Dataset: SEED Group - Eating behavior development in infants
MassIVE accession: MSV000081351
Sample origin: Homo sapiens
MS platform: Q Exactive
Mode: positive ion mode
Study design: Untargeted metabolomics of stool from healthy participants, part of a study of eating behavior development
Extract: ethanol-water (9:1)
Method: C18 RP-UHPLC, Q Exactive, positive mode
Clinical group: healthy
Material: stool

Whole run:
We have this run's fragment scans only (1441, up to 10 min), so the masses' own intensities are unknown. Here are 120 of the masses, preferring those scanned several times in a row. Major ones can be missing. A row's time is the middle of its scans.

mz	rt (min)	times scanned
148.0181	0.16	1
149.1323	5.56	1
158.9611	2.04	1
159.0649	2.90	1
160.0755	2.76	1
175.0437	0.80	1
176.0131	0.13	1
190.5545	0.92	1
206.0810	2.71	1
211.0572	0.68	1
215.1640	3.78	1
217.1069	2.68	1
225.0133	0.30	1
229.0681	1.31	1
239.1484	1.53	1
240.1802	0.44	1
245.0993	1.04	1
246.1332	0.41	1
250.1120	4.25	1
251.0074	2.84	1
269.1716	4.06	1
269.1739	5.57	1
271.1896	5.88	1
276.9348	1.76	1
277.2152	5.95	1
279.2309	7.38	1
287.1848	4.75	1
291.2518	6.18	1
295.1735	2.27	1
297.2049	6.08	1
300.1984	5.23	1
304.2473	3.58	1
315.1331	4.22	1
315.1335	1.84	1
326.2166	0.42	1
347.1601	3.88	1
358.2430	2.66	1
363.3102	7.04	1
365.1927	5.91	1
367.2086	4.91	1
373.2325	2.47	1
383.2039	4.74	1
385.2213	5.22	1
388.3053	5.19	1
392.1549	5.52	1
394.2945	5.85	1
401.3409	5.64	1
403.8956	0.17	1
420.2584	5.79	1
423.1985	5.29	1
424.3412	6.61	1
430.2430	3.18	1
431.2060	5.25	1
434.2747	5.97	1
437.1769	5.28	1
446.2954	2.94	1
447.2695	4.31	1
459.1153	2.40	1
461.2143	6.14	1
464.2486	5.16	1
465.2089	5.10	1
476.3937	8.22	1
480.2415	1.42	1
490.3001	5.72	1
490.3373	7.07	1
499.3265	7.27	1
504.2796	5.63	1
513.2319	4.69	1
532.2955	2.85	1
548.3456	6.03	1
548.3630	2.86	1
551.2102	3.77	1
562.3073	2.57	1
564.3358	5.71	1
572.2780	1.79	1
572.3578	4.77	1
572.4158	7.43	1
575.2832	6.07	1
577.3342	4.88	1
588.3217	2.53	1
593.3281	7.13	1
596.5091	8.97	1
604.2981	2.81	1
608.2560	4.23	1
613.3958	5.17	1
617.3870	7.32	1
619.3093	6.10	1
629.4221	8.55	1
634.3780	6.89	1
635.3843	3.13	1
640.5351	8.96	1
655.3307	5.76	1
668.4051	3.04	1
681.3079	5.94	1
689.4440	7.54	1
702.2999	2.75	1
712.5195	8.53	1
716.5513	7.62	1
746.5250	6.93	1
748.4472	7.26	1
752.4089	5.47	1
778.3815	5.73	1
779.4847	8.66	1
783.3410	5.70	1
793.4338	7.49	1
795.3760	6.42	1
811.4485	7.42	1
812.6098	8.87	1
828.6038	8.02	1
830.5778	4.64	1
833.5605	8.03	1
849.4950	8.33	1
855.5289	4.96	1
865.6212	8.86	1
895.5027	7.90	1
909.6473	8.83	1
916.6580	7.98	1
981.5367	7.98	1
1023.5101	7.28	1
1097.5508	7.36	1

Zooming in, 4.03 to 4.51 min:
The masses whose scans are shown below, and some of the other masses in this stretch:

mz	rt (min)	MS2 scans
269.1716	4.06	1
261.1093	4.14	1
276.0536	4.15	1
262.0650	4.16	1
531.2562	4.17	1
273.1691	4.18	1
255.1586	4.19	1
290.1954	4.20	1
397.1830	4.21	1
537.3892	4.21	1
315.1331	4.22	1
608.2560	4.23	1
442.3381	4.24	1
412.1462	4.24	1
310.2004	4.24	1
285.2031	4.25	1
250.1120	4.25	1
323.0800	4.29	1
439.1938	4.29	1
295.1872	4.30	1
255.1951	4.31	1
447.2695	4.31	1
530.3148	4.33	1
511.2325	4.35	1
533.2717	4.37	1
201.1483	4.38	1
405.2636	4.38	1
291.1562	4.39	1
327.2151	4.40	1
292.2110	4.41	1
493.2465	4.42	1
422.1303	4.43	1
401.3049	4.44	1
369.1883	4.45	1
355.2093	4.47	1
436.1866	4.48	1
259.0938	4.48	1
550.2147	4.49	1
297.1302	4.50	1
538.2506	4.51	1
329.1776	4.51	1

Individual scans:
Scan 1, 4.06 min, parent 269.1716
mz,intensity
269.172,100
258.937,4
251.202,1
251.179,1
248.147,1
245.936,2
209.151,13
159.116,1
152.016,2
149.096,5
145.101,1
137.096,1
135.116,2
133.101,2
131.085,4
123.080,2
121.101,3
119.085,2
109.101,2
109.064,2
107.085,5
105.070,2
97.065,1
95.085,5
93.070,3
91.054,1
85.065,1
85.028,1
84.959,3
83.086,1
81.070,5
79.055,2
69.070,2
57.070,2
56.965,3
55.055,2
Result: Losses from the precursor: C2H4O2 to 209.151. By mass alone: 85.065 C5H9O+, 83.086 C6H11+, 69.070 C5H9+, 57.070 C4H9+, 55.055 C4H7+.

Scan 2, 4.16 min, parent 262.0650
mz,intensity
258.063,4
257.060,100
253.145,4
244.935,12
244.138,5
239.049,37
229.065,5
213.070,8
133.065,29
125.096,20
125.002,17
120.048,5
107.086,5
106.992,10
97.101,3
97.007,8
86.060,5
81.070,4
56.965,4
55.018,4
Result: Unassigned.

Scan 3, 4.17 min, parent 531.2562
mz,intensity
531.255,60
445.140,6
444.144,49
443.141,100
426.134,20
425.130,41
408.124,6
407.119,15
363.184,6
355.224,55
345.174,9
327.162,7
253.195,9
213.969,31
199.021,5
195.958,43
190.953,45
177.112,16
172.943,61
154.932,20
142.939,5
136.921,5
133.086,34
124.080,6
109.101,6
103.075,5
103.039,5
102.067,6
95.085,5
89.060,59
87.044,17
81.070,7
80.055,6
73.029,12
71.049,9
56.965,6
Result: Ion C27H40NaO9+, likely [M+Na]+ of C27H40O9; structure open. Much of the strong signal is not assigned to this ion.

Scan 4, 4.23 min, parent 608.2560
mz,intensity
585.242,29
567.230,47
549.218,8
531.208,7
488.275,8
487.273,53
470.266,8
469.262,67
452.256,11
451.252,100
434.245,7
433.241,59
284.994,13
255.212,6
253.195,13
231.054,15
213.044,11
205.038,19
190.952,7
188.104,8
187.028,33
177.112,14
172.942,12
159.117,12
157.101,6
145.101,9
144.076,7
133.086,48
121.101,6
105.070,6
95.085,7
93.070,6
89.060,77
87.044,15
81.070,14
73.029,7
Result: By mass alone: 159.117 C12H15+, 157.101 C12H13+, 145.101 C11H13+, 144.076 C5H10N3O2+, 121.101 C9H13+, 105.070 C8H9+, 95.085 C7H11+, 93.070 C7H9+, 89.060 C4H9O2+, 87.044 C4H7O2+, 81.070 C6H9+, 73.029 C3H5O2+. Commonly read as 89.060 (polyethylene glycol unit), though other structures fit.

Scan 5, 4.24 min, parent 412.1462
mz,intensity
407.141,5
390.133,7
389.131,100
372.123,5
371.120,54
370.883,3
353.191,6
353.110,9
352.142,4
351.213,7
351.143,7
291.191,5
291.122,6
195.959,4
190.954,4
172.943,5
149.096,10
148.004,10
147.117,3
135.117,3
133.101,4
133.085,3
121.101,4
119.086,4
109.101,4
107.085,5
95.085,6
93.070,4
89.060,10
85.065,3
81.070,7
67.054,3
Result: By mass alone: 149.096 C10H13O+, 95.085 C7H11+, 89.060 C4H9O2+, 81.070 C6H9+.

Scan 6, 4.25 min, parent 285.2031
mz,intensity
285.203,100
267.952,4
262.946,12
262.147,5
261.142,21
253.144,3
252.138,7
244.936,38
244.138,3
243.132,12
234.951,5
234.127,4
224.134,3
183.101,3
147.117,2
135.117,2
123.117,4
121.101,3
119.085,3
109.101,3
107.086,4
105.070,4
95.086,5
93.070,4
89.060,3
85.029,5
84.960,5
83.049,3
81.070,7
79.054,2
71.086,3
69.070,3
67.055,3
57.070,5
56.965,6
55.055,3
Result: By mass alone: 89.060 C4H9O2+, 85.029 C4H5O2+, 83.049 C5H7O+, 81.070 C6H9+, 79.054 C6H7+, 71.086 C5H11+, 69.070 C5H9+, 67.055 C5H7+, 57.070 C4H9+, 55.055 C4H7+.

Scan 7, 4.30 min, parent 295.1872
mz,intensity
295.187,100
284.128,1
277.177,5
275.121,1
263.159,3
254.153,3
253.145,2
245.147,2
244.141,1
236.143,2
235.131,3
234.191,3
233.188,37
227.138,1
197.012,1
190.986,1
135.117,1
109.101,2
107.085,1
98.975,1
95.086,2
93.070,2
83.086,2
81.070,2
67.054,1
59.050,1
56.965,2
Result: Ion formula probably C15H28NaO4+. (p = 0.86).
Fragment ions:
- 295.187 = precursor
- 277.177 = C15H26NaO3+ (H2O lost)
- 235.131 = C12H20NaO3+ (C3H8O lost)
- 233.188 = C14H26NaO+ (CH2O3 lost)
- 109.101 = C8H13+ (C7H15NaO4 lost)
- 107.085 = C8H11+
- 95.086 = C7H11+
- 93.070 = C7H9+
- 83.086 = C6H11+
- 81.070 = C6H9+
- 59.050 = C3H7O+

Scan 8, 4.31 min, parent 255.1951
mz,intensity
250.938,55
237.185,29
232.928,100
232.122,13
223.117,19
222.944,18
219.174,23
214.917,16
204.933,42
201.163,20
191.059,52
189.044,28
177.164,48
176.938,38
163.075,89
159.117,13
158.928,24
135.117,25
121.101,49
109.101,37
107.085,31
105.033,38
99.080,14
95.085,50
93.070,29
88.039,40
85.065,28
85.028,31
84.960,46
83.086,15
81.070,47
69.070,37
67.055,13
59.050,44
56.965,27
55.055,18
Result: Ion formula C15H27O3+; adduct and structure open. (p = 0.97).
Fragment ions:
- 237.185 = C15H25O2+ (H2O lost)
- 219.174 = C15H23O+ (2 H2O lost)
- 201.163 = C15H21+ (3 H2O lost)
- 177.164 = C13H21+ (C2H6O3 lost)
- 159.117 = C12H15+
- 135.117 = C10H15+ (C5H12O3 lost)
- 121.101 = C9H13+ (C6H14O3 lost)
- 109.101 = C8H13+ (C7H14O3 lost)
- 107.085 = C8H11+ (C7H16O3 lost)
- 105.033 = C7H5O+
- 99.080 = C6H11O+ (C9H16O2 lost)
- 95.085 = C7H11+ (C8H16O3 lost)
- 93.070 = C7H9+ (C8H18O3 lost)
- 85.065 = C5H9O+ (C10H18O2 lost)
- 85.028 = C4H5O2+ (C11H22O lost)
- 83.086 = C6H11+ (C9H16O3 lost)
- 81.070 = C6H9+ (C9H18O3 lost)
- 69.070 = C5H9+ (C10H18O3 lost)
- 67.055 = C5H7+ (C10H20O3 lost)
- 59.050 = C3H7O+ (C12H20O2 lost)
- 55.055 = C4H7+
Possible structures for C15H26O3 [M+H]+ (probability):
- 6-Acetoxydihydrotheaspirane, CC(=O)OC1(C)CCCC(C)(C)C12CCC(C)O2 0.46
- CC(=O)OCC(C)C1CCC2C(O)CCCC12C 0.05
- Phellinene acid B, C=C1CC(O)CC(C)(C)C1CCC(C)CC(=O)O 0.04
- not listed 0.45

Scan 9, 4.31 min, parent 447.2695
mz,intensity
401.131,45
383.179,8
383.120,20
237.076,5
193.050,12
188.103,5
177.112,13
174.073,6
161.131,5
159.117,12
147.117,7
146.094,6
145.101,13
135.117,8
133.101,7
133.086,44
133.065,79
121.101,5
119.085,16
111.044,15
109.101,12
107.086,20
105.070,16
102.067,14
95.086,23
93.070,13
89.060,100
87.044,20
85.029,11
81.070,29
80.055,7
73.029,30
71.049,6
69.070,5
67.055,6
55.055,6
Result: By mass alone: 159.117 C12H15+, 147.117 C11H15+, 145.101 C11H13+, 135.117 C10H15+, 121.101 C9H13+, 119.085 C9H11+, 109.101 C8H13+, 107.086 C8H11+, 105.070 C8H9+, 95.086 C7H11+, 93.070 C7H9+, 89.060 C4H9O2+, 87.044 C4H7O2+, 85.029 C4H5O2+, 81.070 C6H9+, 73.029 C3H5O2+, 71.049 C4H7O+, 69.070 C5H9+, 67.055 C5H7+, 55.055 C4H7+. Commonly read as 89.060 (polyethylene glycol unit), though other structures fit.

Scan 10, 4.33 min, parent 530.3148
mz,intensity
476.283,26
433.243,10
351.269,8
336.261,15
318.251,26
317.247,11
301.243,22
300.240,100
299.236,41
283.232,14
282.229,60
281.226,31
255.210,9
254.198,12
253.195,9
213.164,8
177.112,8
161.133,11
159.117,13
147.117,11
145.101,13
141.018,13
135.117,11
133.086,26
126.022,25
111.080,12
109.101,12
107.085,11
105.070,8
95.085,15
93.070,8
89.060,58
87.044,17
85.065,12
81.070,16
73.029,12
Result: Ion formula probably C27H48NO7S+. A better scan would help confirm this. (p = 0.73).
Fragment ions:
- 476.283 = C27H42NO4S+ (3 H2O lost)
- 351.269 = C25H35O+
- 317.247 = C21H33O2+
- 299.236 = C21H31O+
- 281.226 = C21H29+
- 255.210 = C19H27+
- 253.195 = C19H25+
- 213.164 = C16H21+
- 161.133 = C12H17+
- 159.117 = C12H15+
- 147.117 = C11H15+
- 145.101 = C11H13+
- 141.018 = C6H5O4+
- 135.117 = C10H15+
- 126.022 = C2H8NO3S+
- 111.080 = C7H11O+
- 109.101 = C8H13+
- 107.085 = C8H11+
- 105.070 = C8H9+
- 95.085 = C7H11+
- 93.070 = C7H9+
- 87.044 = C4H7O2+
- 85.065 = C5H9O+
- 81.070 = C6H9+
- 73.029 = C3H5O2+

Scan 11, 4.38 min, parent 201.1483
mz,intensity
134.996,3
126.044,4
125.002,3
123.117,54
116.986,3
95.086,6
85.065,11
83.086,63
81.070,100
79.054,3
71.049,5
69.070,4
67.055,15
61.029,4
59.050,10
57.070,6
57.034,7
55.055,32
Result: Ion C11H21O3+, likely [M+H]+ of C11H20O3; structure open. (p = 0.87).
Fragment ions:
- 123.117 = C9H15+ (C2H6O3 lost)
- 95.086 = C7H11+ (C4H10O3 lost)
- 85.065 = C5H9O+ (C6H12O2 lost)
- 83.086 = C6H11+ (C5H10O3 lost)
- 81.070 = C6H9+ (C5H12O3 lost)
- 71.049 = C4H7O+ (C7H14O2 lost)
- 67.055 = C5H7+ (C6H14O3 lost)
- 59.050 = C3H7O+ (C8H14O2 lost)
- 57.070 = C4H9+ (C7H12O3 lost)
- 57.034 = C3H5O+ (C8H16O2 lost)
- 55.055 = C4H7+ (C7H14O3 lost)

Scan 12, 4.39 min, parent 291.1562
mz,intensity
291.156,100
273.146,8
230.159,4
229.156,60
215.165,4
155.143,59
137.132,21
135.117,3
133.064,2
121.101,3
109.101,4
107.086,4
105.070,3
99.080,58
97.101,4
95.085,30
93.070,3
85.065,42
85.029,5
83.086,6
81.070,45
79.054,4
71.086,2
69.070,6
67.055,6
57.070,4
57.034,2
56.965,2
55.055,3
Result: Ion formula probably C15H24NaO4+. (p = 0.80).
Fragment ions:
- 291.156 = precursor
- 273.146 = C15H22NaO3+ (H2O lost)
- 229.156 = C14H22NaO+ (CH2O3 lost)
- 215.165 = C12H23O3+ (C3HNaO lost)
- 155.143 = C10H19O+ (C5H5NaO3 lost)
- 137.132 = C10H17+ (C5H7NaO4 lost)
- 135.117 = C10H15+ (C5H9NaO4 lost)
- 121.101 = C9H13+ (C6H11NaO4 lost)
- 109.101 = C8H13+ (C7H11NaO4 lost)
- 107.086 = C8H11+ (C7H13NaO4 lost)
- 105.070 = C8H9+ (C7H15NaO4 lost)
- 99.080 = C6H11O+ (C9H13NaO3 lost)
- 97.101 = C7H13+ (C8H11NaO4 lost)
- 95.085 = C7H11+ (C8H13NaO4 lost)
- 93.070 = C7H9+ (C8H15NaO4 lost)
- 85.065 = C5H9O+
- 85.029 = C4H5O2+
- 83.086 = C6H11+
- 81.070 = C6H9+
- 79.054 = C6H7+
- 69.070 = C5H9+
- 67.055 = C5H7+
- 57.070 = C4H9+
- 55.055 = C4H7+

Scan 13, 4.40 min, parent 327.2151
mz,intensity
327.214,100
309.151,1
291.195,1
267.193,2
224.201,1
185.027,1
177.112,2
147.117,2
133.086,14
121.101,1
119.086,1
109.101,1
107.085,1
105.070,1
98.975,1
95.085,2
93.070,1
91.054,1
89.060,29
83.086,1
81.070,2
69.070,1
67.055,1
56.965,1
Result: By mass alone: 147.117 C11H15+, 95.085 C7H11+, 89.060 C4H9O2+, 81.070 C6H9+. Commonly read as 89.060 (polyethylene glycol unit), though other structures fit. Candidate ion formulas, none certain: C18H31O5+, score 0.28.

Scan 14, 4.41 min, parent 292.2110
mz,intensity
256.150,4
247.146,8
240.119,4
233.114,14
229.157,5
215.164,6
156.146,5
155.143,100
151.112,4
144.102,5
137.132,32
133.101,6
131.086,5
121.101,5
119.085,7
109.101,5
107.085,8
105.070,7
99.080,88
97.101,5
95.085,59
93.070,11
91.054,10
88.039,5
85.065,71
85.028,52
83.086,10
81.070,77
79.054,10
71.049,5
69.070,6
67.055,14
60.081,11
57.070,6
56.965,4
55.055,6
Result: Ion C14H30NO5+, likely [M+NH4]+ of C14H26O5; structure open. (p = 0.85).
Fragment ions:
- 215.164 = C12H23O3+ (C2H7NO2 lost)
- 155.143 = C10H19O+ (C4H11NO4 lost)
- 137.132 = C10H17+
- 131.086 = C10H11+
- 121.101 = C9H13+
- 119.085 = C9H11+
- 109.101 = C8H13+
- 107.085 = C8H11+
- 105.070 = C8H9+
- 99.080 = C6H11O+ (C8H19NO4 lost)
- 97.101 = C7H13+ (C7H17NO5 lost)
- 95.085 = C7H11+
- 93.070 = C7H9+
- 91.054 = C7H7+
- 85.065 = C5H9O+
- 85.028 = C4H5O2+
- 83.086 = C6H11+
- 81.070 = C6H9+
- 79.054 = C6H7+
- 71.049 = C4H7O+
- 69.070 = C5H9+
- 67.055 = C5H7+
- 57.070 = C4H9+
- 55.055 = C4H7+

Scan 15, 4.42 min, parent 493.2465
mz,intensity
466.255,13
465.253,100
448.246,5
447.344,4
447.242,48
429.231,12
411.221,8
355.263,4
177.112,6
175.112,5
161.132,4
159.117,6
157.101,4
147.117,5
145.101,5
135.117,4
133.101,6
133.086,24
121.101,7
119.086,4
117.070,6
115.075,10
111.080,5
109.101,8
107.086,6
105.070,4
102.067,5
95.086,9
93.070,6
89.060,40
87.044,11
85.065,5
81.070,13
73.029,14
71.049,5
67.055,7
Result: Ion formula probably C22H38NO11+. The selected precursor is its M+1 isotope peak.

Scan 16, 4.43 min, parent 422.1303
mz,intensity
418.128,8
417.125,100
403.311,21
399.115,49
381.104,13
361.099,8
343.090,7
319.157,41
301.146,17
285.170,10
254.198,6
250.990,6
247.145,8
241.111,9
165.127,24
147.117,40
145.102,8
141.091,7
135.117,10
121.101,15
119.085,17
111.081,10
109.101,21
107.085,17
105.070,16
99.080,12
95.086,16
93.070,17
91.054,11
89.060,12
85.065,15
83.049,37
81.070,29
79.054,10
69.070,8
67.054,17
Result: By mass alone: 165.127 C11H17O+, 147.117 C11H15+, 141.091 C8H13O2+, 135.117 C10H15+, 121.101 C9H13+, 119.085 C9H11+, 111.081 C7H11O+, 109.101 C8H13+, 107.085 C8H11+, 105.070 C8H9+, 99.080 C6H11O+, 95.086 C7H11+, 93.070 C7H9+, 91.054 C7H7+, 89.060 C4H9O2+, 85.065 C5H9O+, 83.049 C5H7O+, 81.070 C6H9+, 79.054 C6H7+, 69.070 C5H9+, 67.054 C5H7+.

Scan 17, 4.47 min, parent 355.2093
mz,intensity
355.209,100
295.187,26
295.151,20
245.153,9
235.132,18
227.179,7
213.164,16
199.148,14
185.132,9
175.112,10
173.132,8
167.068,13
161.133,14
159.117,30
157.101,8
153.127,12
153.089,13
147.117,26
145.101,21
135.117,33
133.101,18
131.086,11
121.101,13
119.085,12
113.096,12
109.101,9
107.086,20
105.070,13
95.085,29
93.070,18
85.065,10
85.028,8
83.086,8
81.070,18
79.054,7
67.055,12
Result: Ion formula probably C19H31O6+. A better scan would help confirm this. (p = 0.67).
Fragment ions:
- 355.209 = precursor
- 245.153 = C16H21O2+
- 235.132 = C14H19O3+ (C5H12O3 lost)
- 227.179 = C17H23+
- 213.164 = C16H21+
- 185.132 = C14H17+
- 175.112 = C12H15O+ (C7H16O5 lost)
- 173.132 = C13H17+ (C6H14O6 lost)
- 161.133 = C12H17+ (C7H14O6 lost)
- 159.117 = C12H15+ (C7H16O6 lost)
- 157.101 = C12H13+
- 153.127 = C10H17O+
- 147.117 = C11H15+
- 145.101 = C11H13+
- 135.117 = C10H15+
- 131.086 = C10H11+
- 121.101 = C9H13+
- 119.085 = C9H11+
- 113.096 = C7H13O+
- 109.101 = C8H13+
- 107.086 = C8H11+
- 105.070 = C8H9+
- 95.085 = C7H11+
- 93.070 = C7H9+
- 85.065 = C5H9O+
- 85.028 = C4H5O2+
- 83.086 = C6H11+
- 81.070 = C6H9+
- 79.054 = C6H7+
- 67.055 = C5H7+

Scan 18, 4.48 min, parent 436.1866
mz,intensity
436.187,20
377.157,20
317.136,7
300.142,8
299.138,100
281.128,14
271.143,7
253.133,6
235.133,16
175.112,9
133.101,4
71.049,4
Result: Ion C24H26N3O5+, likely [M+H]+ of C24H25N3O5; structure open. A better scan would help confirm this. (p = 0.82).
Fragment ions:
- 436.187 = precursor
- 299.138 = C17H19N2O3+ (C7H7NO2 lost)
- 281.128 = C17H17N2O2+ (C7H9NO3 lost)
- 271.143 = C16H19N2O2+ (C8H7NO3 lost)
- 253.133 = C16H17N2O+ (C8H9NO4 lost)
- 235.133 = C14H19O3+
- 175.112 = C12H15O+

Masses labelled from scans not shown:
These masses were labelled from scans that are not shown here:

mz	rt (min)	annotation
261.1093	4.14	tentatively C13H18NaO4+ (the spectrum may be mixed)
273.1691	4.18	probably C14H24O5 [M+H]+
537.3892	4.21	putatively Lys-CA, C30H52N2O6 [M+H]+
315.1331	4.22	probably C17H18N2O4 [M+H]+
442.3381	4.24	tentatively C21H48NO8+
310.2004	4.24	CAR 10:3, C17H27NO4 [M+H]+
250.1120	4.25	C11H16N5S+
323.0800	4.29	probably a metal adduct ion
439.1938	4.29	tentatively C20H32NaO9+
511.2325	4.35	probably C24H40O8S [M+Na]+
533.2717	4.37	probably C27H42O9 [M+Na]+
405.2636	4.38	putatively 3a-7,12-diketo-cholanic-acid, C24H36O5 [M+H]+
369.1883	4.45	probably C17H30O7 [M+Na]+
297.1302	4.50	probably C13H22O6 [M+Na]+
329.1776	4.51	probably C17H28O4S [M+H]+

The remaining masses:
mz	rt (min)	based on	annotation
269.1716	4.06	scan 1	not assigned
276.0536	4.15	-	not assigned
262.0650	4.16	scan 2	not assigned
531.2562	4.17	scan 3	probably C27H40O9 [M+Na]+ (the spectrum may be mixed)
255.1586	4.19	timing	probably [M+H-H2O]+ of the molecule that gives 273.1691 (C14H24O5)
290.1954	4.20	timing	probably [M+NH4]+ of the molecule that gives 273.1691 (C14H24O5)
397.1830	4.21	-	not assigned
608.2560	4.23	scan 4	not assigned
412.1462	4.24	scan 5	not assigned
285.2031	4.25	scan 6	not assigned
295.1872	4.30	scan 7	tentatively C15H28NaO4+
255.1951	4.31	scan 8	C15H27O3+
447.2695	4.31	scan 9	not assigned
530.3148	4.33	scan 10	tentatively C27H48NO7S+
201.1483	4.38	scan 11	probably C11H20O3 [M+H]+
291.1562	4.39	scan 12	tentatively C15H24NaO4+
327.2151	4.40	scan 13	not assigned
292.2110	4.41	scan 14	probably C14H26O5 [M+NH4]+
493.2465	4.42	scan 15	perhaps an isotope peak of C22H38NO11+
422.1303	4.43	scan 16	not assigned
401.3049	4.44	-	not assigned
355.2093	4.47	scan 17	tentatively C19H31O6+
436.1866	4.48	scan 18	probably C24H25N3O5 [M+H]+
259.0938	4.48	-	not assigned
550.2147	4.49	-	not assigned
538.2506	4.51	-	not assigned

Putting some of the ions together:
- At 4.18 min, 3 masses probably come from one molecule, C14H24O5: 273.1691 [M+H]+, 290.1954 [M+NH4]+ and 255.1586 [M+H-H2O]+.